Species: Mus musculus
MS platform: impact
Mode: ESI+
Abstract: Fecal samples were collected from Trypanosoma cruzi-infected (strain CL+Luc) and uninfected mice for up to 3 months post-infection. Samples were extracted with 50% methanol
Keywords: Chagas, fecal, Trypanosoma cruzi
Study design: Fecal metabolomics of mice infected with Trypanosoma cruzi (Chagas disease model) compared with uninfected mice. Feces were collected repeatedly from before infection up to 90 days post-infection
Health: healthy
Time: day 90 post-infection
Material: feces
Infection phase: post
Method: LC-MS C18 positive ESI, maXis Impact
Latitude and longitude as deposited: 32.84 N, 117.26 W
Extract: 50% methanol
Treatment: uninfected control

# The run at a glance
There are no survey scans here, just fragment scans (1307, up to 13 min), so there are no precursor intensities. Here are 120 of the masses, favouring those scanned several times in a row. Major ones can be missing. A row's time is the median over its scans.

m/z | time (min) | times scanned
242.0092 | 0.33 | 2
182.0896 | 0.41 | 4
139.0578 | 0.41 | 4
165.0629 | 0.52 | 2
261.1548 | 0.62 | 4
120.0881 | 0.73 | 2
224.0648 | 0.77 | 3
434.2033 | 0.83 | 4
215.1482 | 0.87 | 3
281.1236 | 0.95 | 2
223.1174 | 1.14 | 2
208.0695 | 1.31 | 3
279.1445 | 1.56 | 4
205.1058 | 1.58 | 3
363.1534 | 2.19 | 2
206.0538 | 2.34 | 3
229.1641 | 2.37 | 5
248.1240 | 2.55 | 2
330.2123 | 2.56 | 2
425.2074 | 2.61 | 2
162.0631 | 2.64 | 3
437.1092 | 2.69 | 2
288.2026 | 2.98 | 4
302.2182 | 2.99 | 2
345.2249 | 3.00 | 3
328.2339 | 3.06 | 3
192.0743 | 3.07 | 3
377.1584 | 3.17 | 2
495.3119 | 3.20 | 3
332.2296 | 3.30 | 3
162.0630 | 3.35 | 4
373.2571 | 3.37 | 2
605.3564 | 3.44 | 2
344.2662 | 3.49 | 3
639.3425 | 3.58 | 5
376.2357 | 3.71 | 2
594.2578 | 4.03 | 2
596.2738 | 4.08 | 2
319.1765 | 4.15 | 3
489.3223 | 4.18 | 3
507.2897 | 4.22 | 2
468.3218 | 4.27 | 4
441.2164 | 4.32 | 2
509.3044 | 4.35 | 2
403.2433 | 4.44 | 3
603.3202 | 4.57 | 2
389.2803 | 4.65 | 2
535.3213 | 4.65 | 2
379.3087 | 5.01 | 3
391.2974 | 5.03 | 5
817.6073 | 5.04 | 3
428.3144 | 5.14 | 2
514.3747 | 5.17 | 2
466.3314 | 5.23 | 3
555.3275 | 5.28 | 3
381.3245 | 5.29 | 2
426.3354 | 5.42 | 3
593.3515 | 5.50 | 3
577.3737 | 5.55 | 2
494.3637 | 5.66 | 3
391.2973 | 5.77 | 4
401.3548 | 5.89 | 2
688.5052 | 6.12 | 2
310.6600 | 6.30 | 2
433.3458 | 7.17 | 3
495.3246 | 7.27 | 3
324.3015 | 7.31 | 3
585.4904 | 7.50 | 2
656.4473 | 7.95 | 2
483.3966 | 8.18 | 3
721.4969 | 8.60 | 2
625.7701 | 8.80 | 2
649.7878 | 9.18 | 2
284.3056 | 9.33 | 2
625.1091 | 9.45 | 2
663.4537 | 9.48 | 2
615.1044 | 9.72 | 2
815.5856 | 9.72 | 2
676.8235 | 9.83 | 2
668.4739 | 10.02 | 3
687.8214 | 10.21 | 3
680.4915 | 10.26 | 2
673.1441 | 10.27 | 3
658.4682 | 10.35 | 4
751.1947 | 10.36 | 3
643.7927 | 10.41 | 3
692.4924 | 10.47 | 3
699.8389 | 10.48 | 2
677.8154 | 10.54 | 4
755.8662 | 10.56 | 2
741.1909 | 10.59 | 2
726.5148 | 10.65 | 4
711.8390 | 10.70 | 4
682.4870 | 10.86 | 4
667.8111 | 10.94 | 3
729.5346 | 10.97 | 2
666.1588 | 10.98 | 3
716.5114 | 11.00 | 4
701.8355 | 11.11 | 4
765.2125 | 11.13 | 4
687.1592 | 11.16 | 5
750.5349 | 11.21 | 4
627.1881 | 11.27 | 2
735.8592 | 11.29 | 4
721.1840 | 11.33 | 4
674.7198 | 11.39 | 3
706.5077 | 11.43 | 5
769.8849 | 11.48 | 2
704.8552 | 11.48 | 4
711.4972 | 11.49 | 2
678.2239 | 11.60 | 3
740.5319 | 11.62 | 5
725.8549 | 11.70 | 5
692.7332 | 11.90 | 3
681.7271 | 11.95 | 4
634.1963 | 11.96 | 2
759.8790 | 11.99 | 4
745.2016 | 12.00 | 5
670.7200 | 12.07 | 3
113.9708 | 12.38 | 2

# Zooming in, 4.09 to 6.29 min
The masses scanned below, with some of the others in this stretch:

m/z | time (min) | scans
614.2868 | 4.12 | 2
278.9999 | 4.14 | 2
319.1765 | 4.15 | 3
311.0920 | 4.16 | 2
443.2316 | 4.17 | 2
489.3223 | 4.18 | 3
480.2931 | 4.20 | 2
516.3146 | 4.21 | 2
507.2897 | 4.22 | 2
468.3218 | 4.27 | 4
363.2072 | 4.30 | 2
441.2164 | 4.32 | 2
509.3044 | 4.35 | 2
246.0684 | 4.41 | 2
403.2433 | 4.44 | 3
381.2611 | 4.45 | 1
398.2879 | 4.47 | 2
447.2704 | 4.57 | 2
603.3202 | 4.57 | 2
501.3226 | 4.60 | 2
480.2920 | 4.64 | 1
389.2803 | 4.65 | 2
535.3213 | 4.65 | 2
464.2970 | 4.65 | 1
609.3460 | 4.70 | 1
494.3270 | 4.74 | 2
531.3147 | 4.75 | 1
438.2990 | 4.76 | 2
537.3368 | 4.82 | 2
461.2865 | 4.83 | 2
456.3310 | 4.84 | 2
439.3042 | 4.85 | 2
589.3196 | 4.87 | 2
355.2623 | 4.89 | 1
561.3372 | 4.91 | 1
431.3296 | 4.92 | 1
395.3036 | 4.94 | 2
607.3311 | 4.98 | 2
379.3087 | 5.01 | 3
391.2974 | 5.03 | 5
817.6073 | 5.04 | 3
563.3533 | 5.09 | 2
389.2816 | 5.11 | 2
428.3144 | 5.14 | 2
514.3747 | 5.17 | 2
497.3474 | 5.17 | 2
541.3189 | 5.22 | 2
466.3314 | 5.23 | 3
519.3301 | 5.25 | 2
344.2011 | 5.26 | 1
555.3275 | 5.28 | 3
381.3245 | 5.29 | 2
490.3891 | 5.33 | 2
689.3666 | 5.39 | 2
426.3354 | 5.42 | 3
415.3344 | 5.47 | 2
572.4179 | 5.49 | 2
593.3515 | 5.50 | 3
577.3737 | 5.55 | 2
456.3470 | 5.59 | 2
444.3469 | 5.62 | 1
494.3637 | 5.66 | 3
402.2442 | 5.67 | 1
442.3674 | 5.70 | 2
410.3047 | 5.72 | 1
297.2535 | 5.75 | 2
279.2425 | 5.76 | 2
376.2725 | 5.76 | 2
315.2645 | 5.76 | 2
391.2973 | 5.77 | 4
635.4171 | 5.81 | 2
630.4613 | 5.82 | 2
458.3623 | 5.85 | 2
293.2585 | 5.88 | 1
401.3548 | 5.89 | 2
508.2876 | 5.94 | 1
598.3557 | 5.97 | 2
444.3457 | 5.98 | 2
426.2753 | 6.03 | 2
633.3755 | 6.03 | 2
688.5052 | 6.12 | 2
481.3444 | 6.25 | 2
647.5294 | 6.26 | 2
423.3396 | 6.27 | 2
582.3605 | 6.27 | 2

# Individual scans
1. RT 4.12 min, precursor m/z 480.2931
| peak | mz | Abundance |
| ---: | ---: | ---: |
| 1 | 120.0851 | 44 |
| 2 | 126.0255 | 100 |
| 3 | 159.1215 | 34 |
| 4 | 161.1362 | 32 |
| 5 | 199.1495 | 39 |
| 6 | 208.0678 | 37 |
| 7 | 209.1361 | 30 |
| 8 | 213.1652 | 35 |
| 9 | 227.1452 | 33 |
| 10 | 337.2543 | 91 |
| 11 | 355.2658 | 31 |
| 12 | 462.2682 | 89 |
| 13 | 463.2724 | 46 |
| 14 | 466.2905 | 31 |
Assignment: Ion formula probably C26H42NO7+. The call may need more than this one scan. (p = 0.67)

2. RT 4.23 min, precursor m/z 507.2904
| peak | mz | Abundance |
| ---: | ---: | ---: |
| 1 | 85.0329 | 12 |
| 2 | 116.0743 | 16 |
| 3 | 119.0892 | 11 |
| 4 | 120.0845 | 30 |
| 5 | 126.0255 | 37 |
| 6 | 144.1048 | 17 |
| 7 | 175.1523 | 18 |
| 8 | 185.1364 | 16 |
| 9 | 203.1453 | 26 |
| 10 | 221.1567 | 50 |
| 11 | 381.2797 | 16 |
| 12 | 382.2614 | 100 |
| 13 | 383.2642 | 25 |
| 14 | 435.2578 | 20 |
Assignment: Tentative formulas, best first: C27H43N2O5S+ 0.13.

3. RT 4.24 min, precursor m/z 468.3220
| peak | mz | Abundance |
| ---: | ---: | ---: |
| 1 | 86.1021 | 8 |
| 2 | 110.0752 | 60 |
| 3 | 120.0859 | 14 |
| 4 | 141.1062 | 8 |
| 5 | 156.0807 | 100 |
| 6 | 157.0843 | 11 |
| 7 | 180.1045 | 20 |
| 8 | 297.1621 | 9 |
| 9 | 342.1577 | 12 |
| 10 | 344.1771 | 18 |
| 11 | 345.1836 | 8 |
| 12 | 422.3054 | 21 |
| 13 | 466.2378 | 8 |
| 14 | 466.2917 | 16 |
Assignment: Ion formula probably C28H42N3O3+. A better scan would help confirm this.

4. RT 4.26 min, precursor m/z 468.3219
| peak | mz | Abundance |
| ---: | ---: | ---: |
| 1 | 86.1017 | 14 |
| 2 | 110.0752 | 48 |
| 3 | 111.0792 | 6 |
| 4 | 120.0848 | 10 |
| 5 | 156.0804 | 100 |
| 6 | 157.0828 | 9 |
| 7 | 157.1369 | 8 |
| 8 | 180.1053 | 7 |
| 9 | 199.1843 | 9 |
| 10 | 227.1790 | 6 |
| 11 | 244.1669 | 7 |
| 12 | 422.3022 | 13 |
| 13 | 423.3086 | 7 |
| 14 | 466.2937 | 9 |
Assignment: [M+H]+ of C28H41N3O3; a weak lead is CCC=CCC=CCC=CCC=CCC=CCCCCCC(=O)NC(Cc1ncc[nH]1)C(=O)O or something close to it. A better scan would help confirm this. (p = 0.62).
Structure candidates for C28H41N3O3 [M+H]+, most likely first: CCC=CCC=CCC=CCC=CCC=CCCCCCC(=O)NC(Cc1ncc[nH]1)C(=O)O, p=18%; not listed, p=82%

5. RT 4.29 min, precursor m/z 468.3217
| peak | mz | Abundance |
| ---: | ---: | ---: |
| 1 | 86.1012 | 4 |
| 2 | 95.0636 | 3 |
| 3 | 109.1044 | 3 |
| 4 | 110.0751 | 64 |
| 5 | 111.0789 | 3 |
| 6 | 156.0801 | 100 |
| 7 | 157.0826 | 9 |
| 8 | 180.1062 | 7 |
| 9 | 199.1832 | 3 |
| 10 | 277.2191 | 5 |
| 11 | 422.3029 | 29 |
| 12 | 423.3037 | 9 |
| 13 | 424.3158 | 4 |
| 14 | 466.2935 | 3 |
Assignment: [M+H]+ of C28H41N3O3; a weak lead is CCC=CCC=CCC=CCC=CCC=CCCCCCC(=O)NC(Cc1ncc[nH]1)C(=O)O or something close to it. A better scan would help confirm this. (p = 0.62).
Structure candidates for C28H41N3O3 [M+H]+, most likely first: CCC=CCC=CCC=CCC=CCC=CCCCCCC(=O)NC(Cc1ncc[nH]1)C(=O)O, p=18%; not listed, p=82%

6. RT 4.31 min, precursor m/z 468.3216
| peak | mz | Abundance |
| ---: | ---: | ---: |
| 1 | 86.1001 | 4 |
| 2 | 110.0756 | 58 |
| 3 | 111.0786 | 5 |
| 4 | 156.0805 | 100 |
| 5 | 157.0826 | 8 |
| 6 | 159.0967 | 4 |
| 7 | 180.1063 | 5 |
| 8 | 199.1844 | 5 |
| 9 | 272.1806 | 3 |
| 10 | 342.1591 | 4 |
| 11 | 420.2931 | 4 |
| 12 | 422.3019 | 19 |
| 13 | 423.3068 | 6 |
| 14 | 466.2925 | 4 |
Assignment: [M+H]+ of C28H41N3O3; a weak lead is CCC=CCC=CCC=CCC=CCC=CCCCCCC(=O)NC(Cc1ncc[nH]1)C(=O)O or something close to it. A better scan would help confirm this. (p = 0.64).
Structure candidates for C28H41N3O3 [M+H]+, most likely first: CCC=CCC=CCC=CCC=CCC=CCCCCCC(=O)NC(Cc1ncc[nH]1)C(=O)O, p=21%; not listed, p=79%

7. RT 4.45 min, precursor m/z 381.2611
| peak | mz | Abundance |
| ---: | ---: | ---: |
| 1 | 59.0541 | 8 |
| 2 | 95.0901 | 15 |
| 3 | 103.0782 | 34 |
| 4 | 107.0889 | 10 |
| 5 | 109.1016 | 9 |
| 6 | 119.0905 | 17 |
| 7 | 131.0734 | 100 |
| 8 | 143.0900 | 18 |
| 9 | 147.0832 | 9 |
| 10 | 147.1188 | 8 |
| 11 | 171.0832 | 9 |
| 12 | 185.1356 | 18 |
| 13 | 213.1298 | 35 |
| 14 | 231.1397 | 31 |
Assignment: Unassigned.

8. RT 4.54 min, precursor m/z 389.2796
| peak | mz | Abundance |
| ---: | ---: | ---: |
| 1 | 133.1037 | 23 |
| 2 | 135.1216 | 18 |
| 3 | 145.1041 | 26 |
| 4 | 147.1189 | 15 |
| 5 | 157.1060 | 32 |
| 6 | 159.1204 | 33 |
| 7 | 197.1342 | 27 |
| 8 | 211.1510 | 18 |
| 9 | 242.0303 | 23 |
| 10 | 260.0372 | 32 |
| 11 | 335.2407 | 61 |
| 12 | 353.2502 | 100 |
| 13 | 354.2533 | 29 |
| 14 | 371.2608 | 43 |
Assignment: No confident match or formula.

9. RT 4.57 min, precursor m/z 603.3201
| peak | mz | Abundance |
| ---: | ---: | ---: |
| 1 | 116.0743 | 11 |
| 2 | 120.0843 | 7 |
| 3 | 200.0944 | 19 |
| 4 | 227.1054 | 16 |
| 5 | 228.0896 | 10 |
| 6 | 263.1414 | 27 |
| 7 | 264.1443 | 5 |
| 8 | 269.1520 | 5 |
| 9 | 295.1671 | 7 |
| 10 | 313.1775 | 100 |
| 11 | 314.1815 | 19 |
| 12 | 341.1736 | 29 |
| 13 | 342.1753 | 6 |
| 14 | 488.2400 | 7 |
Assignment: Ion formula probably C34H43N4O6+. A better scan would help confirm this. (p = 0.64)

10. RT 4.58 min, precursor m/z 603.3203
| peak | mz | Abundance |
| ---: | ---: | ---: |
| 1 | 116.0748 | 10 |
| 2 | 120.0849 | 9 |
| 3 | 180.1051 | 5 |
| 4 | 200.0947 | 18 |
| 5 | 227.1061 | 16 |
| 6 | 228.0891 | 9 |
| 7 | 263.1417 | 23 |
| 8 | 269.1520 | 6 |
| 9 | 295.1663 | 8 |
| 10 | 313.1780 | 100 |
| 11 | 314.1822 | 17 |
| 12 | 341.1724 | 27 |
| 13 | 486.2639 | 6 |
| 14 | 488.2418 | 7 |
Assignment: Ion formula probably C34H43N4O6+. A better scan would help confirm this. (p = 0.63)

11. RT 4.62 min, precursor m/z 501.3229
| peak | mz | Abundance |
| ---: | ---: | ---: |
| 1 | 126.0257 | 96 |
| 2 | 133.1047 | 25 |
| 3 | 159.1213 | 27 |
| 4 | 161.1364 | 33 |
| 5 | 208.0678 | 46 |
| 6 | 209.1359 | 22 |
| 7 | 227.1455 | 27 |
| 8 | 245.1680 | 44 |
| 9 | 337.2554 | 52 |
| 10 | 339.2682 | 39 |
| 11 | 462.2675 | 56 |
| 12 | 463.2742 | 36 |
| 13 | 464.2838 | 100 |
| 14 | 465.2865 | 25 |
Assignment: Precursor loses C6H10O5 to 339.2682.

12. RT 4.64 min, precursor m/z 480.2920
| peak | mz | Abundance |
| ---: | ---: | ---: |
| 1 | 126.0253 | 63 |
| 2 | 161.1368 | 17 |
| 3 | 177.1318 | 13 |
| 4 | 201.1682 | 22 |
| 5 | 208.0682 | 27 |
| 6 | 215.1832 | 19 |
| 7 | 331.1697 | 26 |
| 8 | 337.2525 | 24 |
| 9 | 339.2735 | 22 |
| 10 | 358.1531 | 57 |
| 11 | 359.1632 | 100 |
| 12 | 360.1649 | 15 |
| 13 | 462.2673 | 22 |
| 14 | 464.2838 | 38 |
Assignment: Precursor loses C2H8NO4P to 339.2735.

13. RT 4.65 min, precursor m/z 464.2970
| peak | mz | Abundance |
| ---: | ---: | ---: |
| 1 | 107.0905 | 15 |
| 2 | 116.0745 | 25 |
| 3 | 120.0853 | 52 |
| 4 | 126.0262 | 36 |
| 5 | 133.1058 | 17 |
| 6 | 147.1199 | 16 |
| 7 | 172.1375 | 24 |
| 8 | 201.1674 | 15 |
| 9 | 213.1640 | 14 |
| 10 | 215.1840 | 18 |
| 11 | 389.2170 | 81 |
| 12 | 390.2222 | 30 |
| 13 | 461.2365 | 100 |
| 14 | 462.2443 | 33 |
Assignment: Unknown.

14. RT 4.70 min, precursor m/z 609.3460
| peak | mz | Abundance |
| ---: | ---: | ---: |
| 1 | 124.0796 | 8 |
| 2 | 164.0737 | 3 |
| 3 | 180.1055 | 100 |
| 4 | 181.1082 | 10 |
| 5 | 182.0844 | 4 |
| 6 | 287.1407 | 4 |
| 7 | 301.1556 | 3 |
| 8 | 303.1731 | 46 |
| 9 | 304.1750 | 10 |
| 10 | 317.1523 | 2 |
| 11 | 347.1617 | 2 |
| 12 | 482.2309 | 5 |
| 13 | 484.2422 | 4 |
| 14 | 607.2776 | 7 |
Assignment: Ion formula probably C40H46N2NaO2+. Another ion of the same compound would help confirm this. Much of the strong signal is not assigned to this ion.

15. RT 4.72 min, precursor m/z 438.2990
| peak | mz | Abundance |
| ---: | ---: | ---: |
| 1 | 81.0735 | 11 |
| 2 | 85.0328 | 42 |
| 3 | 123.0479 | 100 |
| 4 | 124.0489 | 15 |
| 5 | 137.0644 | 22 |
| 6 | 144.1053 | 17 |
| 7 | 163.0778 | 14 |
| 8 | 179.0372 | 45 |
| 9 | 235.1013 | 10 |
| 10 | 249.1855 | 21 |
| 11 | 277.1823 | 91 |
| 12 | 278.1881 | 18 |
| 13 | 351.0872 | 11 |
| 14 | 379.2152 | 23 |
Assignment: No annotation.

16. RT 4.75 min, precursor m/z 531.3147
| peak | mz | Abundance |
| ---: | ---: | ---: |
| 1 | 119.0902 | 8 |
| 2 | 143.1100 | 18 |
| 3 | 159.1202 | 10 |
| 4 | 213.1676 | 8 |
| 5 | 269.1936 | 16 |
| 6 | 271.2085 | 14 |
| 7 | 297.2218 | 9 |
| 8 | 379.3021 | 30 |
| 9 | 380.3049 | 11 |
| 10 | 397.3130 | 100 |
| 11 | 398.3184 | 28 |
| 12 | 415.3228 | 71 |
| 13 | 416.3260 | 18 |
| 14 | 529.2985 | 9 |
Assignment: Ion formula probably C27H48O8P+. A better scan would help confirm this.

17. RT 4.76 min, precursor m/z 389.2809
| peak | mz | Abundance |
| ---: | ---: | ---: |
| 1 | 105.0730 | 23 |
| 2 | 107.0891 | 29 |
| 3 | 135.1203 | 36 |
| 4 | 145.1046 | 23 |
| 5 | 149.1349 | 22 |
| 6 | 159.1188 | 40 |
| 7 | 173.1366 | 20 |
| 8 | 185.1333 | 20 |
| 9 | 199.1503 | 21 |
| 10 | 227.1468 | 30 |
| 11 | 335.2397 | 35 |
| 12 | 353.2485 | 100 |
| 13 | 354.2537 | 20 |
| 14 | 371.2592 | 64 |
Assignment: No confident match or formula.

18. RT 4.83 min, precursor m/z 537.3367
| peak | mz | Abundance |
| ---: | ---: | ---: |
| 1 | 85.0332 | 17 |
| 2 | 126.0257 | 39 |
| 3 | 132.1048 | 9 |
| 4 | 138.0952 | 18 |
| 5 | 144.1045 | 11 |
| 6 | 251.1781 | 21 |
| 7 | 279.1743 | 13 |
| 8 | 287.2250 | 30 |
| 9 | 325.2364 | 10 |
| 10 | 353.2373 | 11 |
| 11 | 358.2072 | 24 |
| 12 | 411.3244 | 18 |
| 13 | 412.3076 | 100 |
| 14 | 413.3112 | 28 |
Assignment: Unknown.

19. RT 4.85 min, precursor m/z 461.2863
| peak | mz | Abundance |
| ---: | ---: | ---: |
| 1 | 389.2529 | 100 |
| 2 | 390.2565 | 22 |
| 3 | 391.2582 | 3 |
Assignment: Tentative formulas, best first: C22H41N2O8+ 0.11.

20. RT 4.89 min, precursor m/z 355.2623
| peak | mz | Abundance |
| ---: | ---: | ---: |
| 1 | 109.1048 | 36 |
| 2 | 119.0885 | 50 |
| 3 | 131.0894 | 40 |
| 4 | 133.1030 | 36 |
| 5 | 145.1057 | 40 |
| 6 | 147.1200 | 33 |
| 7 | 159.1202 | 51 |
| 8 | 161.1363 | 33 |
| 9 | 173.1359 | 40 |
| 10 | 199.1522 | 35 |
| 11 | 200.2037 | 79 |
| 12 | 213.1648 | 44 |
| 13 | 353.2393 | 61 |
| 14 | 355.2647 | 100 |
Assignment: Ion formula probably C24H35O2+. A better scan would help confirm this. Much of the strong signal is not assigned to this ion.

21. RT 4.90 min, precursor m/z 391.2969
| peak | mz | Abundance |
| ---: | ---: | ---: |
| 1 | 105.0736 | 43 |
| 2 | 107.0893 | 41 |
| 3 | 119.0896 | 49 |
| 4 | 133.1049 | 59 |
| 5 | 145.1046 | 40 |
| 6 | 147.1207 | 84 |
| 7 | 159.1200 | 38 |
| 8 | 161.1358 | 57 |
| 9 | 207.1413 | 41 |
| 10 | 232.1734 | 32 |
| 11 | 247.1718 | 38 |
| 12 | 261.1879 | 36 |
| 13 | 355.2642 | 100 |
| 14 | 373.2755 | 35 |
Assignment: No annotation.

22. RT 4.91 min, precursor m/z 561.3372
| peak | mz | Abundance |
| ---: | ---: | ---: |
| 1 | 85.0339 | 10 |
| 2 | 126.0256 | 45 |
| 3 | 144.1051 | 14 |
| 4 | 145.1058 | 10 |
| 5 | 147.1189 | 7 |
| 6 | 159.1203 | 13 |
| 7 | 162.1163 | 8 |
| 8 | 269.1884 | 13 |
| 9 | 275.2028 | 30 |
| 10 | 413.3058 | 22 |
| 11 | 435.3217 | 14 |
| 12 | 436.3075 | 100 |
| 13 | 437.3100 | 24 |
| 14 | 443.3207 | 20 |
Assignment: Tentative formulas, best first: C31H49N2O5S+ 0.49.

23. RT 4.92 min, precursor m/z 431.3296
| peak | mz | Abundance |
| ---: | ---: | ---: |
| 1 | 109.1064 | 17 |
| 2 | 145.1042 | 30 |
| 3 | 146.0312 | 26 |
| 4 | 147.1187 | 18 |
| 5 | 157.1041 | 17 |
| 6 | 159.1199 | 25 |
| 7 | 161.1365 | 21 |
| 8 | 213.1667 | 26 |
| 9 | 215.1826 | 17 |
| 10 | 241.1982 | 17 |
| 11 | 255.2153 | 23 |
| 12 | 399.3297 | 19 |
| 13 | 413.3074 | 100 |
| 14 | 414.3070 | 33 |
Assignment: Unknown.

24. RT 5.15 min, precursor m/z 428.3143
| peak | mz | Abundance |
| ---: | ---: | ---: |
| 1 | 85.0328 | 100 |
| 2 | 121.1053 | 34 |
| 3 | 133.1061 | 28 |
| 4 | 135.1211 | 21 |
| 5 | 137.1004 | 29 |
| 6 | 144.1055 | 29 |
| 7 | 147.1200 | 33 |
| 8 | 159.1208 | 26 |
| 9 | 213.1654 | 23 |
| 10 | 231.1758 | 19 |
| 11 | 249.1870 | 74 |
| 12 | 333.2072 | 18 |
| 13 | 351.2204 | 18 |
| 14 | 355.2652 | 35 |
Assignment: No confident match or formula.

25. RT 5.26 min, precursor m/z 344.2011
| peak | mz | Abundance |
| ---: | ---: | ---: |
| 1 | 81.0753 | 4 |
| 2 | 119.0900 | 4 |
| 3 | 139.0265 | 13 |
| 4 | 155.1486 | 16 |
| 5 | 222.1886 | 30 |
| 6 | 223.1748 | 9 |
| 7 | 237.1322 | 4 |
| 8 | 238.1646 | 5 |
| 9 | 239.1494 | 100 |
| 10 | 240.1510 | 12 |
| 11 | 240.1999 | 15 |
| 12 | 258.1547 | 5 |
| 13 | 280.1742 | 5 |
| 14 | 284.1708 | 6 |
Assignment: Tentative formulas, best first: C16H30N3O3S+ 0.10.

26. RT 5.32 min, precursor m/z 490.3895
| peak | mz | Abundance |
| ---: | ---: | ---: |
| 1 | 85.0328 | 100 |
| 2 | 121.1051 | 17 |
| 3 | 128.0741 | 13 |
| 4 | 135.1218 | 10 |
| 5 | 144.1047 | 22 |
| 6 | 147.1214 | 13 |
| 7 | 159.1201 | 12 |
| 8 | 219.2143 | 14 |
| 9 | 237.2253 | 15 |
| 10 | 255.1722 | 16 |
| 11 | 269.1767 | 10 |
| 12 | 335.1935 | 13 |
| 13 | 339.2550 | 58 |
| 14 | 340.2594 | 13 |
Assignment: Ion formula probably C30H52NO4+. A better scan would help confirm this.

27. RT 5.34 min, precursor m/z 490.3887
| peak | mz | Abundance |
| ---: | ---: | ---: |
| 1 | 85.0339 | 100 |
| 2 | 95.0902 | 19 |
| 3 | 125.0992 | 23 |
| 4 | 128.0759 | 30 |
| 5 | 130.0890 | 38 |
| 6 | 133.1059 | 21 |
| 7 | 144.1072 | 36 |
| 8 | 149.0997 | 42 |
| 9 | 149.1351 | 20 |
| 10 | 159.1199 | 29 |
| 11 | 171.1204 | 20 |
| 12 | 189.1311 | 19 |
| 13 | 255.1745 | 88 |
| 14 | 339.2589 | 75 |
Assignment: Ion formula probably C30H52NO4+. A better scan would help confirm this.

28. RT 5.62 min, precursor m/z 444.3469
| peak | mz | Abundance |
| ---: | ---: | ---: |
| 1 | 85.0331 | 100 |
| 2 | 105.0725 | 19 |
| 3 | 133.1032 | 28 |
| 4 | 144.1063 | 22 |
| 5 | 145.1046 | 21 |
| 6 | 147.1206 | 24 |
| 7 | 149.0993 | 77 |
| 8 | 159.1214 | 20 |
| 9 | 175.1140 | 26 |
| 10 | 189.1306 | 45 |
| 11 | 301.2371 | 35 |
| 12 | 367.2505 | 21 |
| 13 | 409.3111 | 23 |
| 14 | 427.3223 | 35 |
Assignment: Precursor loses NH3 to 427.3223, H2O + NH3 to 409.3111.

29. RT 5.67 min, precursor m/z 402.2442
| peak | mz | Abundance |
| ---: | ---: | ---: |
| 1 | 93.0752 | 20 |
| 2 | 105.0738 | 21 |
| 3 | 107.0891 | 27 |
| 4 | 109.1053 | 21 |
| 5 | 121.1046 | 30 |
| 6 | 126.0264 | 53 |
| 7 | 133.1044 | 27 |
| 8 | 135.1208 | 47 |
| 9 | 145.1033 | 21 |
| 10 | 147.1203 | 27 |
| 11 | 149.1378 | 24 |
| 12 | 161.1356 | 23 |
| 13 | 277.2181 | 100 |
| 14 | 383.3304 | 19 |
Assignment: No confident match or formula.

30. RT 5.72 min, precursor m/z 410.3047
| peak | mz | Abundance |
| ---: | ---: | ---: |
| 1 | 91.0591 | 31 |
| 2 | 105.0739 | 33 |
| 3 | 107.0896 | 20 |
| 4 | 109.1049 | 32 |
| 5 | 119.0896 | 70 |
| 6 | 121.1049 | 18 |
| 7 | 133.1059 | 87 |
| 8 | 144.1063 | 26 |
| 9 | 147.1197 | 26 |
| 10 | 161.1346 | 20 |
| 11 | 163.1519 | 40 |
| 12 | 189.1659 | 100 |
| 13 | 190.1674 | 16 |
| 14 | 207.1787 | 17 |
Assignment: No confident match or formula.

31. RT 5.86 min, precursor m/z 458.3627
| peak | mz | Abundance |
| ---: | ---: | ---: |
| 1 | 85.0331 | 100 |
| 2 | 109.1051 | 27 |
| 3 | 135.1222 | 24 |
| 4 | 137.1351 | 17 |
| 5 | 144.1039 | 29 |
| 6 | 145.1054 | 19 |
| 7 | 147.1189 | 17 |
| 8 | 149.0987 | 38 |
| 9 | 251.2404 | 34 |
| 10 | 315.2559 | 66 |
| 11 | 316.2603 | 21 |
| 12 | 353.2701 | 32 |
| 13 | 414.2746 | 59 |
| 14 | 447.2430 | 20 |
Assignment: No confident match or formula.

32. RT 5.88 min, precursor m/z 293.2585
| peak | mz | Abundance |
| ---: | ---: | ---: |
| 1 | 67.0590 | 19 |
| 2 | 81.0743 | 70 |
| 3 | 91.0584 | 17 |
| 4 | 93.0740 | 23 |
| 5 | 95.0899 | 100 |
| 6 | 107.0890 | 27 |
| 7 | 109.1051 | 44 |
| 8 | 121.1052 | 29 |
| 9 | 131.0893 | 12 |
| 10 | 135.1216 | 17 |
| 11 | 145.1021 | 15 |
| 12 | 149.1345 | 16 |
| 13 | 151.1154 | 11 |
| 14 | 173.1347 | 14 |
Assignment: Not annotated.

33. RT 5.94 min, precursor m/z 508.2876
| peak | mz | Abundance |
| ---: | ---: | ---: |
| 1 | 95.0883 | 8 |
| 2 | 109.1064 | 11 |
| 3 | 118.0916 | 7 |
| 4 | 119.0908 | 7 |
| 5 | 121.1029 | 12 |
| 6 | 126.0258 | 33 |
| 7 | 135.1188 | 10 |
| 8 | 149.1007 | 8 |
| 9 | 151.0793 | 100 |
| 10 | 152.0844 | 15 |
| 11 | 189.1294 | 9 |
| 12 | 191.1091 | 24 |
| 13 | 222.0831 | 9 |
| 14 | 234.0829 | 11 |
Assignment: Unknown.

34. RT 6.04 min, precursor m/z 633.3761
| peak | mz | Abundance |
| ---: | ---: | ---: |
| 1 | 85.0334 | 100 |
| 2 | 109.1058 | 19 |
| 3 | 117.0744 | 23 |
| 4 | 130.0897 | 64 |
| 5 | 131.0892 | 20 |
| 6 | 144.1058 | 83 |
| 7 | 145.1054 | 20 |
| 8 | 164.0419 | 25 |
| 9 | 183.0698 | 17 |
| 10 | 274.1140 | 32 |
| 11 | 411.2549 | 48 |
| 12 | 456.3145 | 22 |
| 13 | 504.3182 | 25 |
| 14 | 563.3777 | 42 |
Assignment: Unassigned.

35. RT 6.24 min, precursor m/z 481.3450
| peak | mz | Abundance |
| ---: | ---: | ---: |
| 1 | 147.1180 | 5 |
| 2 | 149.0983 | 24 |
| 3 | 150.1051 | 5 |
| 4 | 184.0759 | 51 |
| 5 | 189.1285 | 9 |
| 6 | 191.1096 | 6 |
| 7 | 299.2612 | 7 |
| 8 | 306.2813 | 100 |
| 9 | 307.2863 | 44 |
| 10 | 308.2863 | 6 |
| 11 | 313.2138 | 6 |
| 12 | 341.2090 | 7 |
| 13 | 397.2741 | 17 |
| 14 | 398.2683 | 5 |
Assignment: Tentative formulas, best first: C30H45N2O3+ 0.28.

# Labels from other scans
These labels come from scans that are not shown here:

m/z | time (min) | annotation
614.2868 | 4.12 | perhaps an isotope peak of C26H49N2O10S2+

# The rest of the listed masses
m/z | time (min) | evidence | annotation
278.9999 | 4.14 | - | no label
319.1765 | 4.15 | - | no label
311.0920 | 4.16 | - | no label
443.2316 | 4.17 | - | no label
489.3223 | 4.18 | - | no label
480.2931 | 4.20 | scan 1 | tentatively C26H42NO7+
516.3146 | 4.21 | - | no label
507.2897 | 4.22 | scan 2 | no label
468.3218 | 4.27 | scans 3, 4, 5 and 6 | tentatively CCC=CCC=CCC=CCC=CCC=CCCCCCC(=O)NC(Cc1ncc[nH]1)C(=O)O or an isomer, C28H41N3O3 [M+H]+
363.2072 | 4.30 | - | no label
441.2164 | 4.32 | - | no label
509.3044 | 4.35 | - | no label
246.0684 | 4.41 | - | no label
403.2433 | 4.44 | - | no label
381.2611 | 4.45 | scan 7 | no label
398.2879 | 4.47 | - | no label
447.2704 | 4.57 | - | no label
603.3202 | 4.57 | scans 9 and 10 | tentatively C34H43N4O6+
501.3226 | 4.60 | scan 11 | no label
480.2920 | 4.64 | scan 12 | no label
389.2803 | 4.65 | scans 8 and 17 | no label
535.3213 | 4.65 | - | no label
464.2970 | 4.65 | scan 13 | no label
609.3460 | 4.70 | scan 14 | tentatively C40H46N2NaO2+ (the spectrum may be mixed)
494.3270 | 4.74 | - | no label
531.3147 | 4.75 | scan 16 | tentatively C27H48O8P+
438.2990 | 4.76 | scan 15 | no label
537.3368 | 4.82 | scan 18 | no label
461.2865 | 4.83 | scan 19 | no label
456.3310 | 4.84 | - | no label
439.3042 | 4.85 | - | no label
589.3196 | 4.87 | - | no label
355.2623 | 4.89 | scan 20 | tentatively C24H35O2+ (the spectrum may be mixed)
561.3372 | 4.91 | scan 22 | no label
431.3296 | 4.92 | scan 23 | no label
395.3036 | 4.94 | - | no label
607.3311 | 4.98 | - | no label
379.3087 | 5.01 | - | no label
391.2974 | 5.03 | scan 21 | no label
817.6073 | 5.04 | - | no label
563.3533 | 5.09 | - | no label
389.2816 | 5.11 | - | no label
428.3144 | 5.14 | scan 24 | no label
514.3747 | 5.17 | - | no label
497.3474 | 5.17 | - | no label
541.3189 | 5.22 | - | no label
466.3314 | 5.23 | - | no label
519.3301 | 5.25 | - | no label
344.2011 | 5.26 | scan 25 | no label
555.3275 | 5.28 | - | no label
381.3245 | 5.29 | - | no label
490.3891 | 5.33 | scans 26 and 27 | tentatively C30H52NO4+
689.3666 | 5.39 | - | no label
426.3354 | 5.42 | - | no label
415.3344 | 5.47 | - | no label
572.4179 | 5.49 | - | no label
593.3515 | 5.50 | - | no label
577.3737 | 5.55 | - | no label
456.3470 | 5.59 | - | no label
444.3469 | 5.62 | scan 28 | no label
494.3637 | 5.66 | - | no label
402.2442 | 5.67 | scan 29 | no label
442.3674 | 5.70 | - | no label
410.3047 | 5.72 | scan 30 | no label
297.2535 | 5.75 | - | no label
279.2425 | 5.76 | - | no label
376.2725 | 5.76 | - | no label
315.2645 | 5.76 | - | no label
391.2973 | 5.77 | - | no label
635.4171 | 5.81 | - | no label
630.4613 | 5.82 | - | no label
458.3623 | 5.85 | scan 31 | no label
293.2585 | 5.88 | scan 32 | no label
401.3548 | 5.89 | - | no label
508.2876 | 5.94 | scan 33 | no label
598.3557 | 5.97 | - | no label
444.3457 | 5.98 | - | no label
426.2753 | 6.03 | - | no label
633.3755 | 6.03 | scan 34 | no label
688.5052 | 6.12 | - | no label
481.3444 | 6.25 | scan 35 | no label
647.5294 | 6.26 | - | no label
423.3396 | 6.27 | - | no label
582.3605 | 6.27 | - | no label